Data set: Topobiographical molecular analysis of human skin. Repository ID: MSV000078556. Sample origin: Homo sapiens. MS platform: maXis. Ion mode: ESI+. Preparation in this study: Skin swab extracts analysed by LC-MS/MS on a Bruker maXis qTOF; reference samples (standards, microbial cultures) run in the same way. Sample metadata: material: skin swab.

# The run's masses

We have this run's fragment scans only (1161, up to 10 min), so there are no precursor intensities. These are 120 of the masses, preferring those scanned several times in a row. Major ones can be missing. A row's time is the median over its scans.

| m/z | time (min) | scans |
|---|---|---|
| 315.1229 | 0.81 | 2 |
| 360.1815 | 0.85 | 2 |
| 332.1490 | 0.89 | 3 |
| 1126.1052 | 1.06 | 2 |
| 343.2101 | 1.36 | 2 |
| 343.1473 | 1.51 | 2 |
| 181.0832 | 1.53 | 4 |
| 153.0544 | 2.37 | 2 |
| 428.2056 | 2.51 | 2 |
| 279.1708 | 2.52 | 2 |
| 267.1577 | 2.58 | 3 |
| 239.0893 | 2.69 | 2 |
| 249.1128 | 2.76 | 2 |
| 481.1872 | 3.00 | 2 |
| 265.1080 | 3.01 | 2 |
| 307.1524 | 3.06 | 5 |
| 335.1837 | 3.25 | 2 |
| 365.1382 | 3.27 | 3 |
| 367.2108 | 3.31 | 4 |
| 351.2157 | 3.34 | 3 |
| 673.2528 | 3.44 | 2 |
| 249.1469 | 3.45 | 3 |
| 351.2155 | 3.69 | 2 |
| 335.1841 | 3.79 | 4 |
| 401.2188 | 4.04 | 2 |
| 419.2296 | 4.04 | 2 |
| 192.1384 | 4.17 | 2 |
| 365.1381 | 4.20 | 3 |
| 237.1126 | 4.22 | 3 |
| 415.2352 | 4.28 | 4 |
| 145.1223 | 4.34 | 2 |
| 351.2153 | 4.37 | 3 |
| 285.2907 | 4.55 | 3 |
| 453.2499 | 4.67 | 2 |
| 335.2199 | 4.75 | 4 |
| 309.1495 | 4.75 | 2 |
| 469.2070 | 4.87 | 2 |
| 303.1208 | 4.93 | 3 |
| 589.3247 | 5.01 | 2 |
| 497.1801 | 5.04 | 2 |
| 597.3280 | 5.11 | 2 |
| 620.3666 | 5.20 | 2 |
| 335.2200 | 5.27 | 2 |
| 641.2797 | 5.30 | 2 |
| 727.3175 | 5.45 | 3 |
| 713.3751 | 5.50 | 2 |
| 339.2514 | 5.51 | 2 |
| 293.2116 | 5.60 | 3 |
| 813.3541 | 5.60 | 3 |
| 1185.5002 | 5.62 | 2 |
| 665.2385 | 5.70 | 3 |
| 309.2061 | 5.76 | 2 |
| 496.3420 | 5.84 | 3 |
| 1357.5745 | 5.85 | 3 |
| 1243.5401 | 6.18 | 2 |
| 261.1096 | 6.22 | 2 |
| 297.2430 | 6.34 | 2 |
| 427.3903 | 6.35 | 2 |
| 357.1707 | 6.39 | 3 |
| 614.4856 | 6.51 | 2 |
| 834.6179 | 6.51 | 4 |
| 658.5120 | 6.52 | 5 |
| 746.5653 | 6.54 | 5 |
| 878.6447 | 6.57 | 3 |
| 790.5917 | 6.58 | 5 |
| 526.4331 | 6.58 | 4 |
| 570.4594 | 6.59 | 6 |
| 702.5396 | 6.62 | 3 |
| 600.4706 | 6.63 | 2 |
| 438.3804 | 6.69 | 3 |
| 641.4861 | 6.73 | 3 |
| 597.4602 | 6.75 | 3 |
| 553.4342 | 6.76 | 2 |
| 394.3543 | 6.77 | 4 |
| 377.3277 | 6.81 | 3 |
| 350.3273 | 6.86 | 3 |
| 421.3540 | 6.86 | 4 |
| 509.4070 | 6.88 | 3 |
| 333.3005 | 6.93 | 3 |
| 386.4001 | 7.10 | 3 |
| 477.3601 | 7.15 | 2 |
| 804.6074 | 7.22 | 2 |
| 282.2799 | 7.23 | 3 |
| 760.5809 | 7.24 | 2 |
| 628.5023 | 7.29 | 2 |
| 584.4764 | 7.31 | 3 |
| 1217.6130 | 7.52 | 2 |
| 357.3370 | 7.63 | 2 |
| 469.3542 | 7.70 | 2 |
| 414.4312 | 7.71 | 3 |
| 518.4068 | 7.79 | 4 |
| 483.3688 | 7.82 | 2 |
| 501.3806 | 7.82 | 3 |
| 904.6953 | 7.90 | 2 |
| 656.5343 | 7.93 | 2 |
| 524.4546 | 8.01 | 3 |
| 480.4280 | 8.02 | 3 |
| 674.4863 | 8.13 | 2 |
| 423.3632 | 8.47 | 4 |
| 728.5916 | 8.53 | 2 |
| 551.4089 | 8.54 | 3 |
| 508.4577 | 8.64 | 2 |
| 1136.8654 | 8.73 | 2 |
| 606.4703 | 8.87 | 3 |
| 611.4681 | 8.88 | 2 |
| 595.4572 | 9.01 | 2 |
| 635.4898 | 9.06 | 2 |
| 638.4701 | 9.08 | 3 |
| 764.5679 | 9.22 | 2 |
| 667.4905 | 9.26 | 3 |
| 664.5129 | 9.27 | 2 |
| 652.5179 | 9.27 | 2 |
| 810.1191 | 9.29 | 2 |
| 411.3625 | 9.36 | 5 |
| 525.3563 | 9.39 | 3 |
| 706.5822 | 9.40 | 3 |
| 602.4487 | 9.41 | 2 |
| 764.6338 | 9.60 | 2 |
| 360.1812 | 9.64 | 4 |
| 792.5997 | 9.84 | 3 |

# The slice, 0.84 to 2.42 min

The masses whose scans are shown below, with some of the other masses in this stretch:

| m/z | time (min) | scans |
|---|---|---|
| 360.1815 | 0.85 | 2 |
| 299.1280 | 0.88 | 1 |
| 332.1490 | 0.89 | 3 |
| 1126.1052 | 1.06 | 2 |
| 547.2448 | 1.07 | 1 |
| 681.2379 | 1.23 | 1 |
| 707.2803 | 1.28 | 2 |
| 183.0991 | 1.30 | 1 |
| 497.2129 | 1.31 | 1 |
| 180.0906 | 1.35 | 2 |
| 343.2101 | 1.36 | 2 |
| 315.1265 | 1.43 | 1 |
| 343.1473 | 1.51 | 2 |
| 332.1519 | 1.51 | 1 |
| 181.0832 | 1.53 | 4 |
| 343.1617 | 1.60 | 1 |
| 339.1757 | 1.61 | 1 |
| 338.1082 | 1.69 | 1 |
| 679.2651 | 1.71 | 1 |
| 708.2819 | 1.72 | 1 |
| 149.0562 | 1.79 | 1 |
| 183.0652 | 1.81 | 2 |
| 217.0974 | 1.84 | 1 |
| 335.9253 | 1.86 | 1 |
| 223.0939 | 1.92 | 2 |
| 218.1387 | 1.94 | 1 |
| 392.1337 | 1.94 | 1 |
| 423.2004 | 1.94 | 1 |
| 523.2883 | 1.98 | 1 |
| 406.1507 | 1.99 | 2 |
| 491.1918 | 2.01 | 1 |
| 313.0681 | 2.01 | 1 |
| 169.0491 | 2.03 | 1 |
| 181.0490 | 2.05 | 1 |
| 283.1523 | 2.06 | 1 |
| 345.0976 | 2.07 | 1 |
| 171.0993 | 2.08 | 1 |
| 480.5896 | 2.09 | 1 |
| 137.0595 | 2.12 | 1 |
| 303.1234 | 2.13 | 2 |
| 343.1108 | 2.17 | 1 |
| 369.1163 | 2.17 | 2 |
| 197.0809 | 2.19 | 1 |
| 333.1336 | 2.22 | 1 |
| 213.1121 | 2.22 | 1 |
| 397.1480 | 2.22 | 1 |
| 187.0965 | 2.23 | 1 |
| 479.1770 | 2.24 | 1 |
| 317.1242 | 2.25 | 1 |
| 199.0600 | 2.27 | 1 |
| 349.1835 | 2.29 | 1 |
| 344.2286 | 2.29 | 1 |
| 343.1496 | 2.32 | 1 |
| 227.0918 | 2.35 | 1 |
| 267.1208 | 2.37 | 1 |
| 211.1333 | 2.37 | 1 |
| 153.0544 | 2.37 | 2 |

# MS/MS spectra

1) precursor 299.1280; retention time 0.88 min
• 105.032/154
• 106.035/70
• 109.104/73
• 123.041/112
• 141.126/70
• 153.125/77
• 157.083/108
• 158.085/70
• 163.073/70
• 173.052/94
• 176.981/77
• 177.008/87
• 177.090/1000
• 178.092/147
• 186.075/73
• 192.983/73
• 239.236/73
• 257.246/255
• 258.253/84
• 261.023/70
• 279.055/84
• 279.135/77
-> C18H19O4+; most likely C18H18O4 as [M+H]+. No structure assigned. Class: Benzene and substituted derivatives. A better scan would help confirm this.
Candidates for C18H18O4 [M+H]+, with the chance of each:
- 4-benzoyloxybutyl benzoate, O=C(OCCCCOC(=O)c1ccccc1)c1ccccc1 0.14
- 3-benzoyloxybutyl benzoate, CC(CCOC(=O)c1ccccc1)OC(=O)c1ccccc1 0.07
- 3-benzoyloxybutan-2-yl benzoate, CC(OC(=O)c1ccccc1)C(C)OC(=O)c1ccccc1 0.04
- 2-benzoyloxybutyl benzoate, CCC(COC(=O)c1ccccc1)OC(=O)c1ccccc1 0.04
- other 0.71
Fragment ions:
- 177.090 C11H13O2+
- 163.073 C10H11O2+
- 157.083 C8H13O3+
- 123.041 C7H7O2+
- 105.032 C7H5O+

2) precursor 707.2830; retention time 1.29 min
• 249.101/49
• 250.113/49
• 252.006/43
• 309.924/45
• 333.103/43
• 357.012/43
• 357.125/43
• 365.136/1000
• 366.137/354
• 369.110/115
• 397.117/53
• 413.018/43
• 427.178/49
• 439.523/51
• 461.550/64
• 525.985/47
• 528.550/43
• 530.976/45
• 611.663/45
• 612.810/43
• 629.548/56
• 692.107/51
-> Tentatively Di(propylene glycol) dibenzoate, CC(COCC(C)OC(=O)c1ccccc1)OC(=O)c1ccccc1 (C20H22O5, [2M+Na]+). Another ion of the same compound would help confirm this.
Fragment ions:
- 397.117 C27H18NaO2+

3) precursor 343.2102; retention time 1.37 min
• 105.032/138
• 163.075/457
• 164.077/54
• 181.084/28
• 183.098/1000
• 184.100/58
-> Ion formula C16H32NaO6+; adduct and structure open.
Fragment ions:
- 163.075 C10H11O2+

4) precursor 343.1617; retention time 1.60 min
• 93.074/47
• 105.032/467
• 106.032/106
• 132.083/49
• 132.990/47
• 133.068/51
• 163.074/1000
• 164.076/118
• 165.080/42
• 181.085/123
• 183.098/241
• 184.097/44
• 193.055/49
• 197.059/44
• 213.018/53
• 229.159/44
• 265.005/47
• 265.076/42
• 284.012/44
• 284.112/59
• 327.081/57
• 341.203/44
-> Best ion formula, uncertain: C19H23N2O4+. A better scan would help confirm this.
Fragment ions:
- 229.159 C16H21O+
- 197.059 C13H9O2+
- 181.085 C10H13O3+
- 163.074 C10H11O2+
- 105.032 C7H5O+

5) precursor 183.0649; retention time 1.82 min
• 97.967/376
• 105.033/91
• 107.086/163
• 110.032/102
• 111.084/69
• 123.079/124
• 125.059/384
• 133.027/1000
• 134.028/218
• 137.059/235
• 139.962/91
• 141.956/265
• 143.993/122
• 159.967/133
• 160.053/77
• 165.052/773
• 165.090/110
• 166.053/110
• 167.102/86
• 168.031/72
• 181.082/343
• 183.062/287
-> Ion formula C9H11O4+; adduct and structure open.
Fragment ions:
- 183.062 precursor
- 165.052 C9H9O3+
- 137.059 C8H9O2+
- 133.027 C8H5O2+
- 125.059 C7H9O2+
- 105.033 C7H5O+

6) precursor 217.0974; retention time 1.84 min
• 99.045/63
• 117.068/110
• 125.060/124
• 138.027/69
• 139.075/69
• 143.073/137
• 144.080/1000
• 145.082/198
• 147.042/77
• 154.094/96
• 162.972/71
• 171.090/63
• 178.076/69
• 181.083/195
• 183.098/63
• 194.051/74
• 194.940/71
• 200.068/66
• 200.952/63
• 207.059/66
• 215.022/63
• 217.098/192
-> Best ion formula, uncertain: C12H13N2O2+.
Fragment ions:
- 200.068 C12H10NO2+
- 171.090 C11H11N2+
- 147.042 C9H7O2+
- 144.080 C10H10N+
- 139.075 C8H11O2+
- 125.060 C7H9O2+
- 117.068 C9H9+

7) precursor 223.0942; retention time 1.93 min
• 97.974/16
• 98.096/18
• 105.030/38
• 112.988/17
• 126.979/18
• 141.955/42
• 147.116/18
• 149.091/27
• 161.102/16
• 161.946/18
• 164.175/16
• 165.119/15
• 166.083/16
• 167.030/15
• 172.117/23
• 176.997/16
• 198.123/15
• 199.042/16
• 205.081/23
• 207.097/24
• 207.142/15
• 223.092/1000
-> Best ion formula, uncertain: C10H16NaO4+. Another ion of the same compound would help confirm this.

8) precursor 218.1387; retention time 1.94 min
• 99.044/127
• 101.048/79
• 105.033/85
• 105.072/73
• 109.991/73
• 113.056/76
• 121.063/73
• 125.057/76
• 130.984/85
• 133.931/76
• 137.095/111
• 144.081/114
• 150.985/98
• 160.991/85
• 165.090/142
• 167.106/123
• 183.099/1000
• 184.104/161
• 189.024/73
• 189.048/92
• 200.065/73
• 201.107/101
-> Ion formula C10H20NO4+; adduct and structure open.
Fragment ions:
- 183.099 C10H15O3+
- 165.090 C10H13O2+
- 137.095 C9H13O+
- 125.057 C7H9O2+
- 121.063 C8H9O+
- 105.033 C7H5O+
- 99.044 C5H7O2+

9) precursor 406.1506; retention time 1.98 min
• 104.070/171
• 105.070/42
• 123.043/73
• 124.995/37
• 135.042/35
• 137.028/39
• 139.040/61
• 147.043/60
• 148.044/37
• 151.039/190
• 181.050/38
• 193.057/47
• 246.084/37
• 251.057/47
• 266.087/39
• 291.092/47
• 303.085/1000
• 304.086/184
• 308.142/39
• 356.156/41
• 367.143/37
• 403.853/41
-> Best ion formula, uncertain: C20H24NO8+. A better scan would help confirm this.
Candidates for C20H23NO8 [M+H]+, with the chance of each:
- O=C(O)CCCNCc1c(O)cc(O)c2c1OC(c1ccc(O)c(O)c1)C(O)C2 (in silico) 0.14
- other 0.86
Fragment ions:
- 303.085 C16H15O6+
- 151.039 C8H7O3+
- 147.043 C9H7O2+
- 123.043 C7H7O2+
- 104.070 C4H10NO2+

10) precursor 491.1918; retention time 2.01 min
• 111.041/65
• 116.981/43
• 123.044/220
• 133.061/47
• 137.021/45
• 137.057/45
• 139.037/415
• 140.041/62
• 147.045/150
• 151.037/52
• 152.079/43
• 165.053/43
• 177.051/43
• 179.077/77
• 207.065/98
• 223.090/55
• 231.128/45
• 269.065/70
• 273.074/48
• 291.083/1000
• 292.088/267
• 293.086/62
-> Best ion formula, uncertain: C25H31O10+. Class: Flavonoids.
Fragment ions:
- 291.083 C15H15O6+
- 273.074 C15H13O5+
- 269.065 C12H13O7+
- 207.065 C11H11O4+
- 177.051 C10H9O3+
- 165.053 C9H9O3+
- 151.037 C8H7O3+
- 139.037 C7H7O3+
- 137.057 C8H9O2+
- 137.021 C7H5O3+
- 123.044 C7H7O2+
- 116.981 C3HO5+

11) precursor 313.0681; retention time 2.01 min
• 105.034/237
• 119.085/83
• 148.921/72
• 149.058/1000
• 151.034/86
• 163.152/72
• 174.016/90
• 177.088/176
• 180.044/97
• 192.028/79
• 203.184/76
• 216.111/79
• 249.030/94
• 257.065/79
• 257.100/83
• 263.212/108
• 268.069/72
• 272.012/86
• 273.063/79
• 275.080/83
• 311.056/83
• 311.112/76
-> Ion formula C15H14NaO6+; adduct and structure open. Another ion of the same compound would help confirm this.
Fragment ions:
- 151.034 C6H8NaO3+
- 149.058 C9H9O2+
- 119.085 C9H11+
- 105.034 C7H5O+

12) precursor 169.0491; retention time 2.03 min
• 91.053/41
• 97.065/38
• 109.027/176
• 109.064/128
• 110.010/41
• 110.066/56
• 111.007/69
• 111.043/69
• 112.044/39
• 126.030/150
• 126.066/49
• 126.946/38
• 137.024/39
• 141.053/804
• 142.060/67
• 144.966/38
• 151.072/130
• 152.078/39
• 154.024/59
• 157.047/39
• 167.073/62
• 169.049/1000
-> Ion formula C8H9O4+; adduct and structure open.
Candidates for C8H8O4 [M+H]+, with the chance of each:
- 2,6-Dimethoxyquinone, COC1=CC(=O)C=C(OC)C1=O 0.10
- (2-hydroxy-4-methoxyphenyl) formate, COc1ccc(OC=O)c(O)c1 0.04
- other 0.86
Fragment ions:
- 169.049 precursor
- 141.053 C7H9O3+
- 137.024 C7H5O3+
- 111.043 C6H7O2+
- 111.007 C5H3O3+
- 109.027 C6H5O2+
- 97.065 C6H9O+
- 91.053 C7H7+

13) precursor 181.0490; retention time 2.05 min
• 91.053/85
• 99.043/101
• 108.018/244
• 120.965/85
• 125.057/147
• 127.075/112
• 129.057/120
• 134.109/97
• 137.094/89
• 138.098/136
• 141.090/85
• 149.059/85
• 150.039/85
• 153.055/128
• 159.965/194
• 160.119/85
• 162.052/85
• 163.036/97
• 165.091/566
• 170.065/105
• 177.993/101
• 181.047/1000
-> Best ion formula, uncertain: C9H9O4+. The call may need more than this one scan.

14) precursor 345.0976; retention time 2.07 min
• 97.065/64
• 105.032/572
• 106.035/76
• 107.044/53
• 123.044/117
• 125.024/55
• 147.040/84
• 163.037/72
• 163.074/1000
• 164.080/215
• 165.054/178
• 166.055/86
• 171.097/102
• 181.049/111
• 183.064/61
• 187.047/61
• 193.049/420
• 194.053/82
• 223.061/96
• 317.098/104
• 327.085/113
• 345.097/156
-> Best ion formula, uncertain: C18H17O7+.
Fragment ions:
- 345.097 precursor
- 327.085 C18H15O6+
- 317.098 C17H17O6+
- 193.049 C10H9O4+
- 183.064 C9H11O4+
- 181.049 C9H9O4+
- 165.054 C9H9O3+
- 163.074 C10H11O2+
- 163.037 C9H7O3+
- 125.024 C6H5O3+
- 123.044 C7H7O2+
- 105.032 C7H5O+
- 97.065 C6H9O+

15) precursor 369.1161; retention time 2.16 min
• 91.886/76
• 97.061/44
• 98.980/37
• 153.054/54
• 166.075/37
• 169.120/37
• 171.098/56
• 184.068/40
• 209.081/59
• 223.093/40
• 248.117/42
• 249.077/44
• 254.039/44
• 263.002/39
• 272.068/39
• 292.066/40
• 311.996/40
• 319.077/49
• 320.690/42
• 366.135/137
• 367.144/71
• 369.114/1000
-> Best ion formula, uncertain: C15H22NaO9+. Another ion of the same compound would help confirm this.

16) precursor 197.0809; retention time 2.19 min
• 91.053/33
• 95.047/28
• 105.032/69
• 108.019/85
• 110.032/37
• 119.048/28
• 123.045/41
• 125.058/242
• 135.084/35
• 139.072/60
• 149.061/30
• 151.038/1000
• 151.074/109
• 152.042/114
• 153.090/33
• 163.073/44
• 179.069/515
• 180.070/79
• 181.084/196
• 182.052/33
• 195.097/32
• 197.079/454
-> C10H13O4+; most likely C10H12O4 as [M+H]+. No structure assigned.
Candidates for C10H12O4 [M+H]+, with the chance of each:
- beta-Hydroxypropiovanillone, COc1cc(C(=O)CCO)ccc1O 0.34
- Ethyl vanillate, CCOC(=O)c1ccc(O)c(OC)c1 0.07
- 2,4'-dihydroxy-3'-methoxypropiophenone, COc1cc(C(=O)C(C)O)ccc1O 0.03
- other 0.56
Fragment ions:
- 197.079 precursor
- 179.069 C10H11O3+
- 151.074 C9H11O2+
- 151.038 C8H7O3+
- 125.058 C7H9O2+
- 105.032 C7H5O+

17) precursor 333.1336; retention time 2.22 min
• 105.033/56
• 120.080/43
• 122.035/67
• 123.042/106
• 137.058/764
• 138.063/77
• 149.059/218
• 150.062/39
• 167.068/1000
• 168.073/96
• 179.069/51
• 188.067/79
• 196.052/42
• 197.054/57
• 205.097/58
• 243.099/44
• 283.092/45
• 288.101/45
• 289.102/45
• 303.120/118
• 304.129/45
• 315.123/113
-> Ion formula C18H21O6+; adduct and structure open.
Fragment ions:
- 315.123 C18H19O5+
- 303.120 C17H19O5+
- 289.102 C16H17O5+
- 283.092 C17H15O4+
- 243.099 C15H15O3+
- 205.097 C16H13+
- 179.069 C10H11O3+
- 167.068 C9H11O3+
- 149.059 C9H9O2+
- 137.058 C8H9O2+
- 123.042 C7H7O2+
- 105.033 C7H5O+

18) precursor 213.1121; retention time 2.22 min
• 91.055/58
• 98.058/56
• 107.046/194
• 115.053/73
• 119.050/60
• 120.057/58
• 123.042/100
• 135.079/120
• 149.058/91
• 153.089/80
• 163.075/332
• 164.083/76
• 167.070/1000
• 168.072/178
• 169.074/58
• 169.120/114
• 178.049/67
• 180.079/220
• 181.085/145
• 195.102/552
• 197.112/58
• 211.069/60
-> Best ion formula, uncertain: C11H17O4+.
Candidates for C11H16O4 [M+H]+, with the chance of each:
- 4-(3-hydroxypropyl)-2,6-dimethoxyphenol, COc1cc(CCCO)cc(OC)c1O 0.29
- Xylapyrone C, COc1cc(CCCCCO)oc(=O)c1 0.05
- 4-(1-hydroxypropan-2-yl)-2,5-dimethoxyphenol, COc1cc(C(C)CO)c(OC)cc1O 0.04
- other 0.62
Fragment ions:
- 195.102 C11H15O3+
- 181.085 C10H13O3+
- 169.120 C10H17O2+
- 167.070 C9H11O3+
- 163.075 C10H11O2+
- 153.089 C9H13O2+
- 149.058 C9H9O2+
- 135.079 C9H11O+
- 123.042 C7H7O2+
- 115.053 C9H7+
- 91.055 C7H7+

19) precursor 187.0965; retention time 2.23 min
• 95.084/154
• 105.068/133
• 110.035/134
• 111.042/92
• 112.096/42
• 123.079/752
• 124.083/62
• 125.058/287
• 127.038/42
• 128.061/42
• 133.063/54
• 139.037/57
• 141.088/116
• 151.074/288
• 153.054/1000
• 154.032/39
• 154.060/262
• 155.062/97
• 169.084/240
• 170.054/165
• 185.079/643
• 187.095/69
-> Best ion formula, uncertain: C9H15O4+. A better scan would help confirm this.
Fragment ions:
- 187.095 precursor
- 169.084 C9H13O3+
- 153.054 C8H9O3+
- 151.074 C9H11O2+
- 141.088 C8H13O2+
- 139.037 C7H7O3+
- 133.063 C9H9O+
- 127.038 C6H7O3+
- 125.058 C7H9O2+
- 123.079 C8H11O+
- 111.042 C6H7O2+
- 105.068 C8H9+
- 95.084 C7H11+

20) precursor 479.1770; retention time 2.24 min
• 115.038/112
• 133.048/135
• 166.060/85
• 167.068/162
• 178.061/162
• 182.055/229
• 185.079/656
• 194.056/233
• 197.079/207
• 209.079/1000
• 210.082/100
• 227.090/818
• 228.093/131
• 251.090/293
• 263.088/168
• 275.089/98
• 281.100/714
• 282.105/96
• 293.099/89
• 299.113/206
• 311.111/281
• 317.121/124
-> [M+H]+ of C20H30O13; probably Kelampayoside A, COc1cc(OC2OC(COC3OCC(O)(CO)C3O)C(O)C(O)C2O)cc(OC)c1OC or a near isomer. Class: Organooxygen compounds.
Candidates for C20H30O13 [M+H]+, with the chance of each:
- Kelampayoside A, COc1cc(OC2OC(COC3OCC(O)(CO)C3O)C(O)C(O)C2O)cc(OC)c1OC 0.24
- COc1cc(OC2OC(COC3OCC(O)C(O)C3O)C(O)C(O)C2O)cc(OC)c1OC 0.03
- other 0.73
Fragment ions:
- 317.121 C14H21O8+
- 311.111 C15H19O7+
- 299.113 C14H19O7+
- 281.100 C14H17O6+
- 263.088 C14H15O5+
- 251.090 C13H15O5+
- 227.090 C11H15O5+
- 209.079 C11H13O4+
- 197.079 C10H13O4+
- 185.079 C9H13O4+
- 167.068 C9H11O3+
- 133.048 C5H9O4+
- 115.038 C5H7O3+

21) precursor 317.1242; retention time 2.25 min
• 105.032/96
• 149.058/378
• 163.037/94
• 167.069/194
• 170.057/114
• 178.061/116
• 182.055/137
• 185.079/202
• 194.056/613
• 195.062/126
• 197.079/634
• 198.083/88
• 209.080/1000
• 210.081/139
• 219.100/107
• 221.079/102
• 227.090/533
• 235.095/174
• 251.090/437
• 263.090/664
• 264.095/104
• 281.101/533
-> Ion formula C14H21O8+; adduct and structure open. May be an in-source fragment.
Fragment ions:
- 281.101 C14H17O6+
- 263.090 C14H15O5+
- 251.090 C13H15O5+
- 235.095 C13H15O4+
- 227.090 C11H15O5+
- 221.079 C12H13O4+
- 219.100 C13H15O3+
- 209.080 C11H13O4+
- 197.079 C10H13O4+
- 185.079 C9H13O4+
- 167.069 C9H11O3+
- 163.037 C9H7O3+
- 149.058 C9H9O2+
- 105.032 C7H5O+

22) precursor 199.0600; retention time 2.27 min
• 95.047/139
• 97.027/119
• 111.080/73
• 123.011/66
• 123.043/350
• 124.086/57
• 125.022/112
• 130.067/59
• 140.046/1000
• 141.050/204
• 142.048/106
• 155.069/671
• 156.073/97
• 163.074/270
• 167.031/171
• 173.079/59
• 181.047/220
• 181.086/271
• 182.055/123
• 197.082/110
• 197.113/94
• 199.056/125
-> C9H11O5+; most likely C9H10O5 as [M+H]+. No structure assigned.
Fragment ions:
- 199.056 precursor
- 181.047 C9H9O4+
- 167.031 C8H7O4+
- 155.069 C8H11O3+
- 125.022 C6H5O3+
- 123.043 C7H7O2+
- 111.080 C7H11O+
- 97.027 C5H5O2+
- 95.047 C6H7O+

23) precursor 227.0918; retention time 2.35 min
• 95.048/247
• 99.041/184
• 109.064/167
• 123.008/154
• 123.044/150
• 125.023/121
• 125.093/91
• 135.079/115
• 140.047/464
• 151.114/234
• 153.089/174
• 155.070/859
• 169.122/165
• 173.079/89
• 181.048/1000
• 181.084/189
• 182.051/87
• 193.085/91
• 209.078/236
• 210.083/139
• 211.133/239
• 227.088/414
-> Ion formula C11H15O5+; adduct and structure open.
Candidates for C11H14O5 [M+H]+, with the chance of each:
- COc1cc(C(=O)CCO)cc(OC)c1O 0.37
- ethyl 4-hydroxy-3,5-dimethoxybenzoate, CCOC(=O)c1cc(OC)c(O)c(OC)c1 0.05
- 3,5-dimethoxy-4-ethoxybenzoic acid, CCOc1c(OC)cc(C(=O)O)cc1OC 0.03
- other 0.55
Fragment ions:
- 227.088 precursor
- 209.078 C11H13O4+
- 181.084 C10H13O3+
- 181.048 C9H9O4+
- 173.079 C8H13O4+
- 155.070 C8H11O3+
- 153.089 C9H13O2+
- 135.079 C9H11O+
- 125.023 C6H5O3+
- 123.044 C7H7O2+
- 109.064 C7H9O+
- 95.048 C6H7O+

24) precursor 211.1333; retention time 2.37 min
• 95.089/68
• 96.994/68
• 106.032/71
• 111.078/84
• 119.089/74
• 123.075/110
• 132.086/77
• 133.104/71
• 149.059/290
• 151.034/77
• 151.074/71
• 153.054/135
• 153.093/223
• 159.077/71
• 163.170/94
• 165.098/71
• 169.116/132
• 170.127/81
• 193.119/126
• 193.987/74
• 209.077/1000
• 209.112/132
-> Best ion formula, uncertain: C12H19O3+. A better scan would help confirm this. Some main peaks are unassigned, so the spectrum may be mixed.

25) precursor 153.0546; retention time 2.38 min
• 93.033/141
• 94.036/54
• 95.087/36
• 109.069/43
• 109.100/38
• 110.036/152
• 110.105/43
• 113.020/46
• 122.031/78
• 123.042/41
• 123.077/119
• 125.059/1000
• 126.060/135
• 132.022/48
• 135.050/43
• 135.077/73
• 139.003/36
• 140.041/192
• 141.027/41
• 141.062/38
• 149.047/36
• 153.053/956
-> C8H9O3+; most likely C8H8O3 as [M+H]+. No structure assigned.
Fragment ions:
- 153.053 precursor
- 125.059 C7H9O2+
- 123.042 C7H7O2+
- 93.033 C6H5O+

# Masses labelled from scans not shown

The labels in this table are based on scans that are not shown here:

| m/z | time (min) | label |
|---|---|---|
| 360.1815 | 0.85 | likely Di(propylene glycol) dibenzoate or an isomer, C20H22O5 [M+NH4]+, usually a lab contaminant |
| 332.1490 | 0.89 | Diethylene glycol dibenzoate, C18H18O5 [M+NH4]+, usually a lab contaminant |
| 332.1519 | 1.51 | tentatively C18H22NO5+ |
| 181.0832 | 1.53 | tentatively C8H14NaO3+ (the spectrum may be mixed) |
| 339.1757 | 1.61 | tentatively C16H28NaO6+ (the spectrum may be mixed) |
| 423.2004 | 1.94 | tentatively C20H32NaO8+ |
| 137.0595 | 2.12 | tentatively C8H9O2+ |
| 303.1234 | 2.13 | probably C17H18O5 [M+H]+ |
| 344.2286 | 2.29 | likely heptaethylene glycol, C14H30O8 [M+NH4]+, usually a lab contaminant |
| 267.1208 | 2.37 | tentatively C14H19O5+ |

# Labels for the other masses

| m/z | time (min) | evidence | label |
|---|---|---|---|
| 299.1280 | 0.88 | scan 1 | probably C18H18O4 [M+H]+ |
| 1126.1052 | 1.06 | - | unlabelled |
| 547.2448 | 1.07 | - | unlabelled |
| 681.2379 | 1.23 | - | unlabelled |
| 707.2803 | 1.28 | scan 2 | tentatively Di(propylene glycol) dibenzoate, C20H22O5 [2M+Na]+, usually a lab contaminant |
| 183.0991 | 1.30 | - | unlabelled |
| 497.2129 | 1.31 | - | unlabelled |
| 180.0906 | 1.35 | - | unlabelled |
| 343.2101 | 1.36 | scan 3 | C16H32NaO6+ |
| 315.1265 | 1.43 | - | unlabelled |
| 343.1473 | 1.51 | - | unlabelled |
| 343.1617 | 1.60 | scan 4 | tentatively C19H23N2O4+ |
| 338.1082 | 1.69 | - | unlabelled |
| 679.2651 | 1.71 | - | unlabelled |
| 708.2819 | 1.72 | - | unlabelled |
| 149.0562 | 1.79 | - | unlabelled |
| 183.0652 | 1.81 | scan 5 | C9H11O4+ |
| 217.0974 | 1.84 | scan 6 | tentatively C12H13N2O2+ |
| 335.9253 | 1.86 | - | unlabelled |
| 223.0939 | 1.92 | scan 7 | tentatively C10H16NaO4+ |
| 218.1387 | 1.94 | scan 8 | C10H20NO4+ |
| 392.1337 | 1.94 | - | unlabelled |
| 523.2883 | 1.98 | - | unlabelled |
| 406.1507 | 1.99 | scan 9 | tentatively C20H24NO8+ |
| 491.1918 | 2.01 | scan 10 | tentatively C25H31O10+ |
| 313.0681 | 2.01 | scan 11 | probably C15H14NaO6+ |
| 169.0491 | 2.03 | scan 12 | C8H9O4+ |
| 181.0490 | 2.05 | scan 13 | tentatively C9H9O4+ |
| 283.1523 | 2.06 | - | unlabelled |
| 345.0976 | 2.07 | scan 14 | tentatively C18H17O7+ |
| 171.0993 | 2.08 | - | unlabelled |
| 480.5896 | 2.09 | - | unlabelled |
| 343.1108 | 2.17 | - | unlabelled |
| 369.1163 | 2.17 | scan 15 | tentatively C15H22NaO9+ |
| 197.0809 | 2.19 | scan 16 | probably C10H12O4 [M+H]+ |
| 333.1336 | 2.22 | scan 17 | C18H21O6+ |
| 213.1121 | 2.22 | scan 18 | tentatively C11H17O4+ |
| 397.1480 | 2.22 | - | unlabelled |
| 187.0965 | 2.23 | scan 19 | tentatively C9H15O4+ |
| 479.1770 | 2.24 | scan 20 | likely Kelampayoside A or an isomer, C20H30O13 [M+H]+ |
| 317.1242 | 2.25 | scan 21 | C14H21O8+ |
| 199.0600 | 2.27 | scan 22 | probably C9H10O5 [M+H]+ |
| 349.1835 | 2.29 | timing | probably [M+Na]+ of the molecule that gives 344.2286 (likely heptaethylene glycol), usually a lab contaminant |
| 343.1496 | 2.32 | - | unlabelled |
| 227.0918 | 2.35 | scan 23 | C11H15O5+ |
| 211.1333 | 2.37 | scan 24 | tentatively C12H19O3+ (the spectrum may be mixed) |
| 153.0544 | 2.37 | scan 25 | probably C8H8O3 [M+H]+ |

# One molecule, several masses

- At 2.29 min, 2 masses probably come from one molecule, likely heptaethylene glycol (C14H30O8), usually a lab contaminant: 344.2286 [M+NH4]+ and 349.1835 [M+Na]+.